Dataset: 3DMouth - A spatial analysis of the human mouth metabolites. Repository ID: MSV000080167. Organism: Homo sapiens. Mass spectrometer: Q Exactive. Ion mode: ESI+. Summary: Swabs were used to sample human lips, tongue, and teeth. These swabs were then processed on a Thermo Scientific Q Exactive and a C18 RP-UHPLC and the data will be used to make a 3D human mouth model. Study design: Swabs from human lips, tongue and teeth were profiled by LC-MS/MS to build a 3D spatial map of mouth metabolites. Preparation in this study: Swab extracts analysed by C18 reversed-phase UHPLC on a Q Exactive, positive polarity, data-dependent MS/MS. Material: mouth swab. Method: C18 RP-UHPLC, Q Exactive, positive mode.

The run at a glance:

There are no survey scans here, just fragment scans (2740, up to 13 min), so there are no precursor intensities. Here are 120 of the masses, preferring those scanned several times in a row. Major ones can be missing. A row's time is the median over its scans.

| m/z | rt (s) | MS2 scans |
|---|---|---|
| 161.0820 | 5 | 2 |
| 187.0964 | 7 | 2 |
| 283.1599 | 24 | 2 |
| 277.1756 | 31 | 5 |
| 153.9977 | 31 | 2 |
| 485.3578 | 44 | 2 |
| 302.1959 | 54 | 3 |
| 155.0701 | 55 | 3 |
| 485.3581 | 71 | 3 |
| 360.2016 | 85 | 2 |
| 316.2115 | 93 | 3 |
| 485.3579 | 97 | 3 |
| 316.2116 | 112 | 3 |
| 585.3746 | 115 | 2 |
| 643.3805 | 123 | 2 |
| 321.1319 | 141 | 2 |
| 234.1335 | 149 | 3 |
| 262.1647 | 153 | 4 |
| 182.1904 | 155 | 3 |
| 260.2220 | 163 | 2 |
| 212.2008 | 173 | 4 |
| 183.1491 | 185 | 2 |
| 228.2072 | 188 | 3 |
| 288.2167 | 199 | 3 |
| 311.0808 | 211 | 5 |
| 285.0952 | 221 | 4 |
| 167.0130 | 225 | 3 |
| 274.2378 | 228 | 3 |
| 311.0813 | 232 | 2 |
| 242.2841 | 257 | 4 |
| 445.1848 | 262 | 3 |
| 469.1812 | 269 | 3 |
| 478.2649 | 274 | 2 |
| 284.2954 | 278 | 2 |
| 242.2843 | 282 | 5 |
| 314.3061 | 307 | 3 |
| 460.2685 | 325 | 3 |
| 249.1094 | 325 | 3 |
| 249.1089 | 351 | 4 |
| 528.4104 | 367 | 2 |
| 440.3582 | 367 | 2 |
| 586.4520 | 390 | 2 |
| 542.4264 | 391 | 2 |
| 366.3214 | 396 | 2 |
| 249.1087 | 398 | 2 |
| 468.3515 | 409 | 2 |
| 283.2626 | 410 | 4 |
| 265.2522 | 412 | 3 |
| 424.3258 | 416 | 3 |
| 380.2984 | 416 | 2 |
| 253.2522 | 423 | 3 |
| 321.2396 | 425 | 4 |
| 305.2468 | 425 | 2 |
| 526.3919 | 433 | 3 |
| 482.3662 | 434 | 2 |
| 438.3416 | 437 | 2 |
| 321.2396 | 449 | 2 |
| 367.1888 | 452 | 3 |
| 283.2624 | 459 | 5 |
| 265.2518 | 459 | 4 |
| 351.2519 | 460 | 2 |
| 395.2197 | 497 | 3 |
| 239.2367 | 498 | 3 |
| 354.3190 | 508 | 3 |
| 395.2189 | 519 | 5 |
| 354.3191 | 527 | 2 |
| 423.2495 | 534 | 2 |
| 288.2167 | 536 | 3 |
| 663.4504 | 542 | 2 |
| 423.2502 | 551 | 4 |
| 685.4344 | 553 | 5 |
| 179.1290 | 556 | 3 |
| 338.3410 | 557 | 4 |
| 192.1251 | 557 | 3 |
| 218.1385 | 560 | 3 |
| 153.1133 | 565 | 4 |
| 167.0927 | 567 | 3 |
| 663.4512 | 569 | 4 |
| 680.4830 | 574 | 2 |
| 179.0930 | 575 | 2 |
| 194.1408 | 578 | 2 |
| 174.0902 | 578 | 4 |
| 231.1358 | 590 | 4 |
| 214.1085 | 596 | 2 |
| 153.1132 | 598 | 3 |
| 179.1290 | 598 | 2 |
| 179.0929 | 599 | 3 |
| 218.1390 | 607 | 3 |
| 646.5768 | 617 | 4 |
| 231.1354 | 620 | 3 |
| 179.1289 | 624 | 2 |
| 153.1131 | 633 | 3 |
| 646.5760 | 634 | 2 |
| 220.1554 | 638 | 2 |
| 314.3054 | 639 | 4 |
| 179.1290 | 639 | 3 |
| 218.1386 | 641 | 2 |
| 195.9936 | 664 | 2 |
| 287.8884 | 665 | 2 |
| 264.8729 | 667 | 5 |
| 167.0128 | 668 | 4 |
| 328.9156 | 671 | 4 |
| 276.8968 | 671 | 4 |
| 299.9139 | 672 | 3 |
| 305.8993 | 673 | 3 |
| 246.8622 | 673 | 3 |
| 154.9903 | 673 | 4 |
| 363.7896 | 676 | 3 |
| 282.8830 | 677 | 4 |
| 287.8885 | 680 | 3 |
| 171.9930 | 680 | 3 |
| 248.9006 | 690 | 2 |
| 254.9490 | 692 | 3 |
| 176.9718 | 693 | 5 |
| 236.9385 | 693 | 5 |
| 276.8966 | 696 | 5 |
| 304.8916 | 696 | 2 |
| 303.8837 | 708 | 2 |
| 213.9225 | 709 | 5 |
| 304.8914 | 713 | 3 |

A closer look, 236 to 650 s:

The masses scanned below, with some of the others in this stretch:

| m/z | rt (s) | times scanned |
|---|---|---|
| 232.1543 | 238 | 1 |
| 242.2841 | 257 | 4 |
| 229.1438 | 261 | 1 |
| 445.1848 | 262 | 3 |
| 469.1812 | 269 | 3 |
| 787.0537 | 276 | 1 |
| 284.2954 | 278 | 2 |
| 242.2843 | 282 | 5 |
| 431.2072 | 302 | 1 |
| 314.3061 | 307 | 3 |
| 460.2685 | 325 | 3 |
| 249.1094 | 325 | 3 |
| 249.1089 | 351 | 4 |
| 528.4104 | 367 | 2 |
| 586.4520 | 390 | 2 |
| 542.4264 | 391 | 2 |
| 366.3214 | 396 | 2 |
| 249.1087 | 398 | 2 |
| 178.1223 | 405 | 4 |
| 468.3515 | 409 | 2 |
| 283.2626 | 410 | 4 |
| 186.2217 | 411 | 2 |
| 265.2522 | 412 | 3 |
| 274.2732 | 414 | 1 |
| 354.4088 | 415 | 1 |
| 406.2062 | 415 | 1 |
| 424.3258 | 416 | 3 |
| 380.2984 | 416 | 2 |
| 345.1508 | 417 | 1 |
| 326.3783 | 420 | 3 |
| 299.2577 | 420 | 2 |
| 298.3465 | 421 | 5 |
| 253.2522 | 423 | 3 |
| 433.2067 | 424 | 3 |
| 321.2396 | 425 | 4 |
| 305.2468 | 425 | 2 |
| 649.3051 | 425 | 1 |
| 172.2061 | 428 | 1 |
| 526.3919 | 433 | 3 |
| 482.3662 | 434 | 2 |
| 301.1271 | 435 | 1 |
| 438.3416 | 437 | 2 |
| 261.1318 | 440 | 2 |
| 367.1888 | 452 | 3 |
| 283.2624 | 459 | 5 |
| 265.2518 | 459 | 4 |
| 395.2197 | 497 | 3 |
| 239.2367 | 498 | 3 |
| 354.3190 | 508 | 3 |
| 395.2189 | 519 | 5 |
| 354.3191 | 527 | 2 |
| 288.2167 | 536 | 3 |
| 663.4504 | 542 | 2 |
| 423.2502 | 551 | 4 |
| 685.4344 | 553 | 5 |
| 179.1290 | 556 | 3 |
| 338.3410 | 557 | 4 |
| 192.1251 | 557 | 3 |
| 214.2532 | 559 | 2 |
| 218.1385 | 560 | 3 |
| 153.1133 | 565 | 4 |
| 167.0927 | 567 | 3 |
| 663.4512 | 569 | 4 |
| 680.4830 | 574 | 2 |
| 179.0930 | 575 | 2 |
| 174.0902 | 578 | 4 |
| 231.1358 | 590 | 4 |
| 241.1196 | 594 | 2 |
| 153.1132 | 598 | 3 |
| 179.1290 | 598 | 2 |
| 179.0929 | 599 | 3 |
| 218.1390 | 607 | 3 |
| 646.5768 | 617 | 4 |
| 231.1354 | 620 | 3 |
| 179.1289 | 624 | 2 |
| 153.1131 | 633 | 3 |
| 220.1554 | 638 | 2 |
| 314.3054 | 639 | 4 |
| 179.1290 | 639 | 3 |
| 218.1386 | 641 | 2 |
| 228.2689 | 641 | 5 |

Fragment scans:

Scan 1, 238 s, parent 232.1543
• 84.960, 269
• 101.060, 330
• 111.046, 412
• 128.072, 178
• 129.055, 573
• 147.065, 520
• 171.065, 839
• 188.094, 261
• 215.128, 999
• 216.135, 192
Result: Tentative composition C11H22NO4+. Estimated probability 0.82.

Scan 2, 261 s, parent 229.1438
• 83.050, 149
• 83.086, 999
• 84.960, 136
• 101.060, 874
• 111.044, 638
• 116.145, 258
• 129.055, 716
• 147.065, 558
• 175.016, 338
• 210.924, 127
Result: Peaks explained: 129.055 C6H9O3+, 101.060 C5H9O2+, 83.086 C6H11+. C12H21O4+; most likely C12H20O4 as [M+H]+. No structure assigned. Estimated probability 0.86.
Candidates for C12H20O4 [M+H]+, with the chance of each: 1,8-dioxacyclotetradecane-2,7-dione, O=C1CCCCC(=O)OCCCCCCO1: 0.10 | 2-pentyl-1,3-dioxonane-4,9-dione, CCCCCC1OC(=O)CCCCC(=O)O1: 0.07 | other: 0.83

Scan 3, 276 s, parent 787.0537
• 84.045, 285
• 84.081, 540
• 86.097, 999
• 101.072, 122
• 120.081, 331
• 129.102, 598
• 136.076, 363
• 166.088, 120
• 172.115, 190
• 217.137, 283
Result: Fragments with one fitting formula: 101.072 C4H9N2O+, 86.097 C5H12N+, 84.081 C5H10N+. Often a marker: 86.097 (leucine or isoleucine immonium), 84.081 (lysine or pipecolate immonium); isomers are possible.

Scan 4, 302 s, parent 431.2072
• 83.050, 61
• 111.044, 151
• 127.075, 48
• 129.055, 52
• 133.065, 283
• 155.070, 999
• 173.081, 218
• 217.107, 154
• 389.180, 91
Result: Tentative composition C24H31O7+. Another ion of the same compound would help confirm this. Estimated probability 0.67.

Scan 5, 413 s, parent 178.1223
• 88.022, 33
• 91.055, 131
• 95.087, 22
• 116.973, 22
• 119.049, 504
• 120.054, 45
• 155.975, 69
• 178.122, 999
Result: Ion formula C11H16NO+; adduct and structure open. A better scan would help confirm this. Estimated probability 0.98.

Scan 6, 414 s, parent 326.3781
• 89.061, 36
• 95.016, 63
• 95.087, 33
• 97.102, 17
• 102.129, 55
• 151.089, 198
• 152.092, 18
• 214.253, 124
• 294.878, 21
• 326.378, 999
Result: Ion formula C22H48N+; adduct and structure open. A better scan would help confirm this.

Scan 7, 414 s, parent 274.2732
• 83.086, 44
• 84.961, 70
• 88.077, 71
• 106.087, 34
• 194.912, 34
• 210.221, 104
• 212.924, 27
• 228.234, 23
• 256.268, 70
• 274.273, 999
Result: Tentative composition C16H36NO2+. A better scan would help confirm this.

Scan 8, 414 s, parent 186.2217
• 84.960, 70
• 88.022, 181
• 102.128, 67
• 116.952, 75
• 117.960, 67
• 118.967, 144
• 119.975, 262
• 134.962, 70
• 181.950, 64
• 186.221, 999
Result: Tentative composition C12H28N+. May be an in-source fragment.

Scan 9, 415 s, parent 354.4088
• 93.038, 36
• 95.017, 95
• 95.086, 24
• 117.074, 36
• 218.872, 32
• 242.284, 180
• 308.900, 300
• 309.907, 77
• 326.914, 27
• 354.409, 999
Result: Tentative composition C24H52N+. A better scan would help confirm this.

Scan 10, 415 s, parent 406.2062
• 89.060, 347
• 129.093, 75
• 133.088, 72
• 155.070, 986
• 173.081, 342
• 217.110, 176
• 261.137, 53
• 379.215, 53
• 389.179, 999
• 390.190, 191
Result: Fragments: 389.179 C18H29O9+, 89.060 C4H9O2+. [M+NH4]+ of C18H28O9; a weak lead is 1,4,7,14,17-pentaoxacyclotricosane-8,13,18,23-tetrone, O=C1CCCCC(=O)OCCOC(=O)CCCCC(=O)OCCOCCO1 or something close to it. Estimated probability 0.51.
Candidates for C18H28O9 [M+NH4]+, with the chance of each: 1,4,7,14,17-pentaoxacyclotricosane-8,13,18,23-tetrone, O=C1CCCCC(=O)OCCOC(=O)CCCCC(=O)OCCOCCO1: 0.36 | other: 0.64

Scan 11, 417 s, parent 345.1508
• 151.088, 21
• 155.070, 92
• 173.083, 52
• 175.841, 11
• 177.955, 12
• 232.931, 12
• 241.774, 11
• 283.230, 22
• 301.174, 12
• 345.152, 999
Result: Tentative composition C14H26NaO8+. Another ion of the same compound would help confirm this. Estimated probability 0.62.

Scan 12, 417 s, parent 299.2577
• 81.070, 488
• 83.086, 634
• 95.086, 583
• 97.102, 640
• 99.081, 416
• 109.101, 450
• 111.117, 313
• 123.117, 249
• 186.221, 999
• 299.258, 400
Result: Assigned ions: 97.102 C7H13+, 95.086 C7H11+, 83.086 C6H11+, 81.070 C6H9+. C18H35O3+; most likely C18H34O3 as [M+H]+. No structure assigned. Estimated probability 0.77.
Candidates for C18H34O3 [M+H]+, with the chance of each: FA 18:1+1O, CCCCCCCCC1OC1CCCCCCCC(=O)O: 0.10 | other: 0.90

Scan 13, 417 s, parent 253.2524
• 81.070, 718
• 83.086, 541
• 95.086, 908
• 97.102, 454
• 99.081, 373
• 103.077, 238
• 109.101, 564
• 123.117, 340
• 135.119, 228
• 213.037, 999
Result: Ion formula C17H33O+; adduct and structure open. A better scan would help confirm this. Estimated probability 0.95.

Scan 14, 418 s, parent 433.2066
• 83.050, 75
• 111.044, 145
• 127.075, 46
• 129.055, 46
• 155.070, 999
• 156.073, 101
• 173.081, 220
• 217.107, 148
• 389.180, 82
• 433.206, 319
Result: Assigned ions: 217.107 C10H17O5+, 173.081 C8H13O4+. [M+H]+ of C20H32O10; best candidate, uncertain: 1,4,7,14,17,20-hexaoxacyclohexacosane-8,13,21,26-tetrone, O=C1CCCCC(=O)OCCOCCOC(=O)CCCCC(=O)OCCOCCO1. Estimated probability 0.67.
Candidates for C20H32O10 [M+H]+, with the chance of each: 1,4,7,14,17,20-hexaoxacyclohexacosane-8,13,21,26-tetrone, O=C1CCCCC(=O)OCCOCCOC(=O)CCCCC(=O)OCCOCCO1: 0.67 | other: 0.33

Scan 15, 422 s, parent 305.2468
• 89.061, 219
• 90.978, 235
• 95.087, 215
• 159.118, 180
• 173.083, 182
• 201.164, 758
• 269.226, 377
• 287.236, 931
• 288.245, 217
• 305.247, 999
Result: Tentative composition C20H33O2+. A better scan would help confirm this. Estimated probability 0.85.
Candidates for C20H32O2 [M+H]+, with the chance of each: Drostanolone, CC1CC2(C)C(CCC3C4CCC(O)C4(C)CCC32)CC1=O: 0.06 | mestanolone, CC12CCC(=O)CC1CCC1C2CCC2(C)C1CCC2(C)O: 0.04 | other: 0.90

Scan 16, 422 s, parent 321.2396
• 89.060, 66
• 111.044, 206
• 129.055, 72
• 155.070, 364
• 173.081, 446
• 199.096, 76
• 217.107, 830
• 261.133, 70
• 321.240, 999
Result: Elutes with scan 12, and the two masses fit one molecule, C18H34O3, as [M+H]+ there and [M+Na]+ here. So this ion is probably C18H34NaO3+.

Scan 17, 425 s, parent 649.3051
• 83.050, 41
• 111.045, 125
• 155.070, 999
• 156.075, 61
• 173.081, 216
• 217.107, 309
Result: Fragment formulas: 217.107 C10H17O5+, 173.081 C8H13O4+, 111.045 C6H7O2+, 83.050 C5H7O+. Tentative composition C30H49O15+. Estimated probability 0.66.
Candidates for C30H48O15 [M+H]+, with the chance of each: O=C1CCCCC(=O)OCCOCCOC(=O)CCCCC(=O)OCCOCCOC(=O)CCCCC(=O)OCCOCCO1 (in silico): 0.22 | other: 0.78

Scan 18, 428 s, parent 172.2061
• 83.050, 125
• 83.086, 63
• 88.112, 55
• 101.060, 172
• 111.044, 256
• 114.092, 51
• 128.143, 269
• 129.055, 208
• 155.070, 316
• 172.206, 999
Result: Tentative composition C11H26N+. The call may need more than this one scan.

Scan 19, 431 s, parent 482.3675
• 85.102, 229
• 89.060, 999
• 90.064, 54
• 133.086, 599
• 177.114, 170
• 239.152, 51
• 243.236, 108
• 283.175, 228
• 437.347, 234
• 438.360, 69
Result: Fragment formulas: 437.347 C23H49O7+, 133.086 C6H13O3+, 89.060 C4H9O2+, 85.102 C6H13+. C24H52NO8+; most likely C24H48O8 as [M+NH4]+. No structure assigned. Estimated probability 0.85.

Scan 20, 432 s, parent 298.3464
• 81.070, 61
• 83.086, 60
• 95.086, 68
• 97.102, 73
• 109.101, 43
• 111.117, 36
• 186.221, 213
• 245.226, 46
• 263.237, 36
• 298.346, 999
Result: Tentative composition C20H44N+. A better scan would help confirm this. Estimated probability 0.88.

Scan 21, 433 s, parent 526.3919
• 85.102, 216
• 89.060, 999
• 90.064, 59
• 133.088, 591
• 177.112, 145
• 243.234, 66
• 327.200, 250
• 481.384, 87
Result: C26H56NO9+; most likely C26H52O9 as [M+NH4]+. No structure assigned. A better scan would help confirm this. Estimated probability 0.73.
Candidates for C26H52O9 [M+NH4]+, with the chance of each: CCCCCCCCCCCOCCOCCOCCOCCOCCOCCOCCOC=O (in silico): 0.10 | other: 0.90

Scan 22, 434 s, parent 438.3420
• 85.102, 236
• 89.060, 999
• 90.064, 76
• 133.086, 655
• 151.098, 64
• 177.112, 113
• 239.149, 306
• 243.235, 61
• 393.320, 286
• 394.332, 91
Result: Tentative composition C22H48NO7+. The call may need more than this one scan. Estimated probability 0.68.

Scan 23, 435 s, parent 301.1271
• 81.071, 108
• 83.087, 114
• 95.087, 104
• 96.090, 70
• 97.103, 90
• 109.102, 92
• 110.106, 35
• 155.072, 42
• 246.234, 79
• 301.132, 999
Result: Fragments with one fitting formula: 109.102 C8H13+, 97.103 C7H13+, 95.087 C7H11+, 83.087 C6H11+, 81.071 C6H9+.

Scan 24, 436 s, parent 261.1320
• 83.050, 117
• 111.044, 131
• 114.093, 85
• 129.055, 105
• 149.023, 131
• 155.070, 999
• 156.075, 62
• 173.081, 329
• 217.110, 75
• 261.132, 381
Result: Tentative composition C12H21O6+. May be an in-source fragment. Estimated probability 0.73.

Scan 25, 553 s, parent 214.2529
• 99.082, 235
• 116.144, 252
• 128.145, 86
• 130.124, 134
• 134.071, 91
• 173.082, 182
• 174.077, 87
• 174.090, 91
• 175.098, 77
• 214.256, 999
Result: Fragment formulas: 128.145 C8H18N+, 116.144 C7H18N+. Tentative composition C14H32N+.

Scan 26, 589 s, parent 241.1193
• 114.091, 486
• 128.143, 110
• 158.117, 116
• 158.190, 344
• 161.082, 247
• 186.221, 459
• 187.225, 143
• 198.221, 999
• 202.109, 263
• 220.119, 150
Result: Tentative composition C10H14N6Na+. Another ion of the same compound would help confirm this. Some main peaks are unassigned, so the spectrum may be mixed.

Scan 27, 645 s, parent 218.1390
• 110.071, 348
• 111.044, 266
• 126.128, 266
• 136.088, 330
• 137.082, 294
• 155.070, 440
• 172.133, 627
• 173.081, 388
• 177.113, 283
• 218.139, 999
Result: Fragments: 177.113 C8H17O4+, 173.081 C8H13O4+, 172.133 C9H18NO2+, 137.082 C5H13O4+. Tentative composition C10H20NO4+. Estimated probability 0.85.

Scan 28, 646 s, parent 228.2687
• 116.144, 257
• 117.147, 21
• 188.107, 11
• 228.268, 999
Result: Ion formula C15H34N+; adduct and structure open. Estimated probability 0.96.

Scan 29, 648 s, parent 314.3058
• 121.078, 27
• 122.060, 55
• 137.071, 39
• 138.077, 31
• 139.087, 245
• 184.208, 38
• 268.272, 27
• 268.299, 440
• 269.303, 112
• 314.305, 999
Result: Peaks explained: 268.299 C18H38N+, 184.208 C12H26N+. C19H40NO2+; most likely C19H39NO2 as [M+H]+. No structure assigned. Estimated probability 0.92.
Candidates for C19H39NO2 [M+H]+, with the chance of each: CCCCCCCCCCCCCNC(C(=O)O)C(C)CC: 0.19 | CCCCCCCCCCCCNC(CCCCC)C(=O)O (in silico): 0.04 | CCCCCCCCCCCC(NCCCCCC)C(=O)O (in silico): 0.03 | other: 0.74

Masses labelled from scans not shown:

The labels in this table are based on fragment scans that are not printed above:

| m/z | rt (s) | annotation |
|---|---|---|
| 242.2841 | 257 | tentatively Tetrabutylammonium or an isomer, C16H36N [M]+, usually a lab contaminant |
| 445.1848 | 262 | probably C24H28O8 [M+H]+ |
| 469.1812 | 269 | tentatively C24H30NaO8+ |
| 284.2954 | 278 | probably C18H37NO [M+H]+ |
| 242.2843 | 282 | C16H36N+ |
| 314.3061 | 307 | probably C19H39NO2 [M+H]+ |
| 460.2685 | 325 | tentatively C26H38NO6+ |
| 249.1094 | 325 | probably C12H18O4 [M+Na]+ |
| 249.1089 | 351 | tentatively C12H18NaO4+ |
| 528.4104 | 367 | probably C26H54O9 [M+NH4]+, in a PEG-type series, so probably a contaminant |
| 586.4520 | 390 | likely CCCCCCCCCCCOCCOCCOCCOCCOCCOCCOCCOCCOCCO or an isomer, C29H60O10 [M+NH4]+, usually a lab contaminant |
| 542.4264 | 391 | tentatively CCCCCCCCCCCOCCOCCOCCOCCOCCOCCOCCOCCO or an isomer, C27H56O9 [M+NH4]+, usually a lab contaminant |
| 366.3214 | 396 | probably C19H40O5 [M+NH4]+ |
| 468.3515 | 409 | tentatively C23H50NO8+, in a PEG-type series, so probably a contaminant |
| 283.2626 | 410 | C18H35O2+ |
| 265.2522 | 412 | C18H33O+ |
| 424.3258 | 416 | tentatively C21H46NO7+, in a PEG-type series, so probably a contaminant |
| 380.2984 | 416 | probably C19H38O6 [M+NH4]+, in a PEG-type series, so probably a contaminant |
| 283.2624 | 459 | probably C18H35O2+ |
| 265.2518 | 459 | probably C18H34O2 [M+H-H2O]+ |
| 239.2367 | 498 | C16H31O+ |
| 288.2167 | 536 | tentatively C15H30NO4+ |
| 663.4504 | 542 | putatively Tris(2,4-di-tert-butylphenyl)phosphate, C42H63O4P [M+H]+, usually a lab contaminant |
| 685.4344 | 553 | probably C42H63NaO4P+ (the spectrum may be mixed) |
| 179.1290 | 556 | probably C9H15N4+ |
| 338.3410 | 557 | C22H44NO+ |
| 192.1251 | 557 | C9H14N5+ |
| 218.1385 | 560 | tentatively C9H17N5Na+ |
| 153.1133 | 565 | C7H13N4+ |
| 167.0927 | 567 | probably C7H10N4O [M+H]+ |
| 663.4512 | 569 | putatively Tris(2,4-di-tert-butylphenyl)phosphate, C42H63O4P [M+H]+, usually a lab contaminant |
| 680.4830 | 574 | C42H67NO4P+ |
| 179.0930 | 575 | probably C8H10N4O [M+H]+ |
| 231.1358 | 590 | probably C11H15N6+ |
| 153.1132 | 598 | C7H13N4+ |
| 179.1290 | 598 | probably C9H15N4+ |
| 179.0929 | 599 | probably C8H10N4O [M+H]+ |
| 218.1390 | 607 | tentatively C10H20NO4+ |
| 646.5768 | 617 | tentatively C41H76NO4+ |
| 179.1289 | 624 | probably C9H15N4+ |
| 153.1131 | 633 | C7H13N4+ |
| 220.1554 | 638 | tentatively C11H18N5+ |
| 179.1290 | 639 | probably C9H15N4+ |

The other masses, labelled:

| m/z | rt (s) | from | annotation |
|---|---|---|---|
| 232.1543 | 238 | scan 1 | tentatively C11H22NO4+ |
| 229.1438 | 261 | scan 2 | probably C12H20O4 [M+H]+ |
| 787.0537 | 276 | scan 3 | no label |
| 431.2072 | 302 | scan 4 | tentatively C24H31O7+ |
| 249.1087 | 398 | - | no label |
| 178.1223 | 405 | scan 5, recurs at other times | probably C11H16NO+ (perhaps background, or a peak's tail) |
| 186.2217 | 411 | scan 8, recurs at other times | tentatively C12H28N+ (perhaps background, or a peak's tail) |
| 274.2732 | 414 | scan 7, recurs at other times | tentatively C16H36NO2+ (perhaps background, or a peak's tail) |
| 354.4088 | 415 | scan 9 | tentatively C24H52N+ |
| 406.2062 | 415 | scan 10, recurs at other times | tentatively 1,4,7,14,17-pentaoxacyclotricosane-8,13,18,23-tetrone or an isomer, C18H28O9 [M+NH4]+, usually a lab contaminant (perhaps background, or a peak's tail) |
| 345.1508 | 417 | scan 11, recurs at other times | tentatively C14H26NaO8+ (perhaps background, or a peak's tail) |
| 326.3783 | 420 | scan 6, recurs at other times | probably C22H48N+ (perhaps background, or a peak's tail) |
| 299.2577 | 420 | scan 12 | probably C18H34O3 [M+H]+ |
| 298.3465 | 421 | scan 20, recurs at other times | tentatively C20H44N+ (perhaps background, or a peak's tail) |
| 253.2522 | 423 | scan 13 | probably C17H33O+ |
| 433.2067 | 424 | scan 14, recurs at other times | tentatively 1,4,7,14,17,20-hexaoxacyclohexacosane-8,13,21,26-tetrone, C20H32O10 [M+H]+, usually a lab contaminant (perhaps background, or a peak's tail) |
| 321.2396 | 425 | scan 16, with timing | probably [M+Na]+ of the molecule that gives 299.2577 (C18H34O3) |
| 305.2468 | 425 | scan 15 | tentatively C20H33O2+ |
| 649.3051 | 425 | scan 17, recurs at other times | tentatively C30H49O15+ (perhaps background, or a peak's tail) |
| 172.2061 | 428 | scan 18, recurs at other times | tentatively C11H26N+ (perhaps background, or a peak's tail) |
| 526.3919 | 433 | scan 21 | probably C26H52O9 [M+NH4]+, in a PEG-type series, so probably a contaminant |
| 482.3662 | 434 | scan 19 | probably C24H48O8 [M+NH4]+, in a PEG-type series, so probably a contaminant |
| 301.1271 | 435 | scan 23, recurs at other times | no label (perhaps background, or a peak's tail) |
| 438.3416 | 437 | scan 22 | tentatively C22H48NO7+, in a PEG-type series, so probably a contaminant |
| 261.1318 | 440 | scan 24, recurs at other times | tentatively C12H21O6+ (perhaps background, or a peak's tail) |
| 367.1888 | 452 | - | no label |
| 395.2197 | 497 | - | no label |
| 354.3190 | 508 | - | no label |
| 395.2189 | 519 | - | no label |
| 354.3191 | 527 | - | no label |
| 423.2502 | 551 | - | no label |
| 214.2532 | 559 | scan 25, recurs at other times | tentatively C14H32N+ (perhaps background, or a peak's tail) |
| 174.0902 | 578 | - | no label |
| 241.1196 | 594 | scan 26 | tentatively C10H14N6Na+ (the spectrum may be mixed) |
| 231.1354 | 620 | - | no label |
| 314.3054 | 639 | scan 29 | probably C19H39NO2 [M+H]+ |
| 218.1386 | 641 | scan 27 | tentatively C10H20NO4+ |
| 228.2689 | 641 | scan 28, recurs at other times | C15H34N+ (perhaps background, or a peak's tail) |

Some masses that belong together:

- At 420 s, 2 masses probably come from one molecule, C18H34O3: 299.2577 [M+H]+ and 321.2396 [M+Na]+.